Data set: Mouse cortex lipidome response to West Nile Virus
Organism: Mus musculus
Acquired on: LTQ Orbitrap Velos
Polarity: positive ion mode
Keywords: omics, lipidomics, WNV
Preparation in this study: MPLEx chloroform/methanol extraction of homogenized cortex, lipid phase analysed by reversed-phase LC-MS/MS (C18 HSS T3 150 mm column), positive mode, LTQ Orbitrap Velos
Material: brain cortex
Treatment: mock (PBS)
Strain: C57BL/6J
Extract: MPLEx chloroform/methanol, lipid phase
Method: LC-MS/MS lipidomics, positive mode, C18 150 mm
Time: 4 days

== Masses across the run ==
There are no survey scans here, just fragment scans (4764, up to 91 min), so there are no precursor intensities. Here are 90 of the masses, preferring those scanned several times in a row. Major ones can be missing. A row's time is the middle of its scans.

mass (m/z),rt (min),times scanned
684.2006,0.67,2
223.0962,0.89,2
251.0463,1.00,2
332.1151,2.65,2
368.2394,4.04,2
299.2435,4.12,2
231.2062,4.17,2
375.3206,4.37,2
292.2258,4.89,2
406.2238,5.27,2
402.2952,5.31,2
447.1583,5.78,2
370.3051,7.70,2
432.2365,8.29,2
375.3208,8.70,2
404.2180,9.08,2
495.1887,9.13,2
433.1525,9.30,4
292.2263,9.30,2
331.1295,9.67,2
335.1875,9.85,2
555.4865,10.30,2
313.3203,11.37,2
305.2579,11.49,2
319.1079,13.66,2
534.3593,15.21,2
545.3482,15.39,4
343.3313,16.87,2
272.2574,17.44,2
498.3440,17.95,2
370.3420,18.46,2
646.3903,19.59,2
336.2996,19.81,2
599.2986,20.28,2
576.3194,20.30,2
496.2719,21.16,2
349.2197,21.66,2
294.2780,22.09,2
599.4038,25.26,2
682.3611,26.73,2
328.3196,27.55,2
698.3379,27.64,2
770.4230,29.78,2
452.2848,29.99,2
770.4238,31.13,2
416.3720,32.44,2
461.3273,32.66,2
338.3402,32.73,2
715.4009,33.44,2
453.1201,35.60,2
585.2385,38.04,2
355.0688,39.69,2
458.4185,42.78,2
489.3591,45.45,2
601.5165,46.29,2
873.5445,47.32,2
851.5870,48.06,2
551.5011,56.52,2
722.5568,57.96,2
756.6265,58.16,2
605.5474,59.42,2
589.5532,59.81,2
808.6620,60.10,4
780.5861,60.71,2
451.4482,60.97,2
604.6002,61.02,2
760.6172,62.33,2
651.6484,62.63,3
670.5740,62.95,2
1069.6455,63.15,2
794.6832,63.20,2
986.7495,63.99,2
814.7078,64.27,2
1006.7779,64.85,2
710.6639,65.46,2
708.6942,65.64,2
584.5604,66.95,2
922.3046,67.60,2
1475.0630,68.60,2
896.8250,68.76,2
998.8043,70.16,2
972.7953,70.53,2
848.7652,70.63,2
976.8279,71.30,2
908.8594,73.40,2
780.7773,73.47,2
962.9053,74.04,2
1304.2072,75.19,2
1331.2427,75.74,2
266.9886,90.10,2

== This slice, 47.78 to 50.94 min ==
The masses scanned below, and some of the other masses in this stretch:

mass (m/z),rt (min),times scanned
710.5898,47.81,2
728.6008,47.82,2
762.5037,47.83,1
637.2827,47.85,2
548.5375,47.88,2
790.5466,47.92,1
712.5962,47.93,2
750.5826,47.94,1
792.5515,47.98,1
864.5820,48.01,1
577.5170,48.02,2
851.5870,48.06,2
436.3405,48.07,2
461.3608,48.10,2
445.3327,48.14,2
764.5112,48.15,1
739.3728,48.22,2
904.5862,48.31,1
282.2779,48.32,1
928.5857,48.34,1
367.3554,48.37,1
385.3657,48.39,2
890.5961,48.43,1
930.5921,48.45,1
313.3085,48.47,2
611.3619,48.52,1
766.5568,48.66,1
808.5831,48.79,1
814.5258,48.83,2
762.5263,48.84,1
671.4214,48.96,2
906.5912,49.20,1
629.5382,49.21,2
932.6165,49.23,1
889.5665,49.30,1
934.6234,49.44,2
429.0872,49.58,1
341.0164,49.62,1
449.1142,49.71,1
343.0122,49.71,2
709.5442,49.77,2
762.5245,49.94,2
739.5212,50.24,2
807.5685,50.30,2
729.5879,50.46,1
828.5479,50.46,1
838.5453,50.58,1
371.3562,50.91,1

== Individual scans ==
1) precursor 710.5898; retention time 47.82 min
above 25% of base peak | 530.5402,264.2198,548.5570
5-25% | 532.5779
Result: C42H80NO7+; most likely C42H81NO8 as [M+H-H2O]+. No structure assigned. This scan alone may not settle the call. Estimated probability 0.92.

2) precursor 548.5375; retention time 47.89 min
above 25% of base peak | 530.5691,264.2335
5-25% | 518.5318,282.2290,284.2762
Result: Composition C36H70NO2+; not identified further. This scan alone may not settle the call. Much of the strong signal is not assigned to this ion.

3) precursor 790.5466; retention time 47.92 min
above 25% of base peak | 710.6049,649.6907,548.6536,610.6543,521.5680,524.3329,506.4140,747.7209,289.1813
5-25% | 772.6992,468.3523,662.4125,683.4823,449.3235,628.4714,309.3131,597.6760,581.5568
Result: Tentative composition C42H80NO10S+. This scan alone may not settle the call.

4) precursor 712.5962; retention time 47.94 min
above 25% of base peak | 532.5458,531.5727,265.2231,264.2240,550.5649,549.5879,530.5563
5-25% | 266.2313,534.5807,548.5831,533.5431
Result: Likely the lipid HexCer 36:1;O2 (C42H81NO8, [M+H-H2O]+). What was isolated is the M+2 isotope of that ion. Estimated probability 0.79.

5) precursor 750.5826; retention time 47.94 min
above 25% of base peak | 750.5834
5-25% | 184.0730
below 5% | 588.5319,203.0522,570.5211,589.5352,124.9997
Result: Ranked ion formulas (unconfirmed): C42H81NNaO8+, score 0.24. Neutral losses: C6H10O5 to 588.5319.

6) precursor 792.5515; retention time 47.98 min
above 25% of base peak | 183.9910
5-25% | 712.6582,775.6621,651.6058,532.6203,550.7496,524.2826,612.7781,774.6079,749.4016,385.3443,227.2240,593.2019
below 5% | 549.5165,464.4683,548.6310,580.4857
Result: Tentative composition C45H79NO8P+. Estimated probability 0.51.

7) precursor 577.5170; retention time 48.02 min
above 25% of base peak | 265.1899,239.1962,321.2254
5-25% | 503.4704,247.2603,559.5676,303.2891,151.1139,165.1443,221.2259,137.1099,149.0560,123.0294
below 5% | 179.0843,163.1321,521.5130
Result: Composition C37H69O4+; not identified further. This scan alone may not settle the call.

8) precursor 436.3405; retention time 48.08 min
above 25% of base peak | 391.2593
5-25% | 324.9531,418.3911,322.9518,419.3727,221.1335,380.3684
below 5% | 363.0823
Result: Tentative composition C26H46NO4+. This scan alone may not settle the call. Much of the strong signal is not assigned to this ion.

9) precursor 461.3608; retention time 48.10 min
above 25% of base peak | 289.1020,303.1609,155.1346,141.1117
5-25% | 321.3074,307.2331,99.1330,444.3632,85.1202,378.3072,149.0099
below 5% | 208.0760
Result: Composition C29H49O4+; not identified further. This scan alone may not settle the call. Much of the strong signal is not assigned to this ion.

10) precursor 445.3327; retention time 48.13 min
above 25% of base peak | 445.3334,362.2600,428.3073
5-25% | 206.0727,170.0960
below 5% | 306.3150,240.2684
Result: Ranked ion formulas (unconfirmed): C28H46ClN2+, score 0.64. The first would be C28H45ClN2 as [M+H]+. Neutral losses: NH3 to 428.3073. Small ions: 170.0960 C12H12N+.

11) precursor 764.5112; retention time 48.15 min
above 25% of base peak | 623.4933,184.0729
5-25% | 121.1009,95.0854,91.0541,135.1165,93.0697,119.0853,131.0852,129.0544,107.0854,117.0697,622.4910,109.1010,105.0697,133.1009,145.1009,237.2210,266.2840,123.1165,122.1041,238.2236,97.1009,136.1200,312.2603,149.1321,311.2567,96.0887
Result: Neutral losses: C2H8NO4P to 623.4933. Small ions: 135.1165 C10H15+, 121.1009 C9H13+, 95.0854 C7H11+, 93.0697 C7H9+, 91.0541 C7H7+.

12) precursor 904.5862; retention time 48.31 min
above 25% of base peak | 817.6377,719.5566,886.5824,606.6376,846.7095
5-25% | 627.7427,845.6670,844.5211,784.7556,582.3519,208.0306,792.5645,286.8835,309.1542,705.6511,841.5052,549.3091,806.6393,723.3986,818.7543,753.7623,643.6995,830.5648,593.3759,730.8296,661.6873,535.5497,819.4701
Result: Tentative composition C47H87NO13P+. This scan alone may not settle the call.

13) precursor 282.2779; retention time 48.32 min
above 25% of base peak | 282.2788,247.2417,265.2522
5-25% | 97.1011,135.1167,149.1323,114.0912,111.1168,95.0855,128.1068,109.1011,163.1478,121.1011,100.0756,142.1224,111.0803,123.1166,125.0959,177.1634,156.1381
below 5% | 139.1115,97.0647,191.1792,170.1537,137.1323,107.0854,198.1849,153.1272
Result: A weak lead: FA 18:1 amide, C18H35NO, [M+H]+. Estimated probability 0.53.

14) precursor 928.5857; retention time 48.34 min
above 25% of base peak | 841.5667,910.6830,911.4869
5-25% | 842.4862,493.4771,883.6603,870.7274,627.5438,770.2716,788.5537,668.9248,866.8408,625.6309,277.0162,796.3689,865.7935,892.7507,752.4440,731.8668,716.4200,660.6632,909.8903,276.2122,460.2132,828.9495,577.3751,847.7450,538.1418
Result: Tentative composition C49H87NO13P+. Another ion of the same compound would help confirm this.

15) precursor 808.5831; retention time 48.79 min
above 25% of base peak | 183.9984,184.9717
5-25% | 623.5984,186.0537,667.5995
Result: Tentative composition C46H83NO8P+.

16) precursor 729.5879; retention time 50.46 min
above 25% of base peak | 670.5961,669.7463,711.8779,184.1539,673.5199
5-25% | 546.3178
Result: Tentative composition C41H82N2O6P+. This scan alone may not settle the call.

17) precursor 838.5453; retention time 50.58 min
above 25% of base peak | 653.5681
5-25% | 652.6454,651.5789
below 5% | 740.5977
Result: Tentative composition C46H79NO10P+. What was isolated is the M+2 isotope of that ion.

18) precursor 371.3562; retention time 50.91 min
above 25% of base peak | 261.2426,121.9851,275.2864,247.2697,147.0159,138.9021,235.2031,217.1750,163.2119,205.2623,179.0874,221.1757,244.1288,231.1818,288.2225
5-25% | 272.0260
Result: Tentative composition C27H45+. What was isolated is the M+2 isotope of that ion.

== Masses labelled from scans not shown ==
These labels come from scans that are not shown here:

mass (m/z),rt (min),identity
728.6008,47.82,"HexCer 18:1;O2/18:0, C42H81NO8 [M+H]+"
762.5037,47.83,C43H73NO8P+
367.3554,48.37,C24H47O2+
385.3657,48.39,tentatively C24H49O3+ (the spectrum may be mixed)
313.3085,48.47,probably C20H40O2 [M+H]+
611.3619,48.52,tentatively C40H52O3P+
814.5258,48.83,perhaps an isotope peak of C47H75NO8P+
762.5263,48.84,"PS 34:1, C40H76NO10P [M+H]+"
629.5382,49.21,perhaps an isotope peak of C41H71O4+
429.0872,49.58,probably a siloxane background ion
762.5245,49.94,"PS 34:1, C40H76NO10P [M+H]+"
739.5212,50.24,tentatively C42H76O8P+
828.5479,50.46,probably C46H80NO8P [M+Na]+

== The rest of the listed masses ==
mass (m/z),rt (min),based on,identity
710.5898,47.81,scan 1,probably C42H81NO8 [M+H-H2O]+
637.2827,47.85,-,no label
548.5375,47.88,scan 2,probably C36H70NO2+ (the spectrum may be mixed)
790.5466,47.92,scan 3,tentatively C42H80NO10S+
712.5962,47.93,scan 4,perhaps an isotope peak of C42H80NO7+
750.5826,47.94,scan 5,no label
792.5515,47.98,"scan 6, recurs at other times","tentatively C45H79NO8P+ (perhaps background, or a peak's tail)"
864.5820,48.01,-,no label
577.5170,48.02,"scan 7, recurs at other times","probably C37H69O4+ (perhaps background, or a peak's tail)"
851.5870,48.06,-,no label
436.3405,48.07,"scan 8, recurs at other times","tentatively C26H46NO4+ (the spectrum may be mixed) (perhaps background, or a peak's tail)"
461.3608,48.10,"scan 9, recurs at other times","probably C29H49O4+ (the spectrum may be mixed) (perhaps background, or a peak's tail)"
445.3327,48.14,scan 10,no label
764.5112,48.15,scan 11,no label
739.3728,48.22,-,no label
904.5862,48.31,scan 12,tentatively C47H87NO13P+
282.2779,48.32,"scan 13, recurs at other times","tentatively FA 18:1 amide, C18H35NO [M+H]+, usually a lab contaminant (perhaps background, or a peak's tail)"
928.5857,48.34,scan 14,tentatively C49H87NO13P+
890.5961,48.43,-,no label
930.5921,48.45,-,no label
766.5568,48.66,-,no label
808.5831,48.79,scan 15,tentatively C46H83NO8P+
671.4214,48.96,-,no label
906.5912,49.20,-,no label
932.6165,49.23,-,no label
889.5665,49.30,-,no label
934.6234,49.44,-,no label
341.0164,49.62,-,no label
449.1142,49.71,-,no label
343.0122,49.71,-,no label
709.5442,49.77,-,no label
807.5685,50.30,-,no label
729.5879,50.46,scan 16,tentatively C41H82N2O6P+
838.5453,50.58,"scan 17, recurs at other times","perhaps an isotope peak of C46H79NO10P+ (perhaps background, or a peak's tail)"
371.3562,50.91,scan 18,perhaps an isotope peak of C27H45+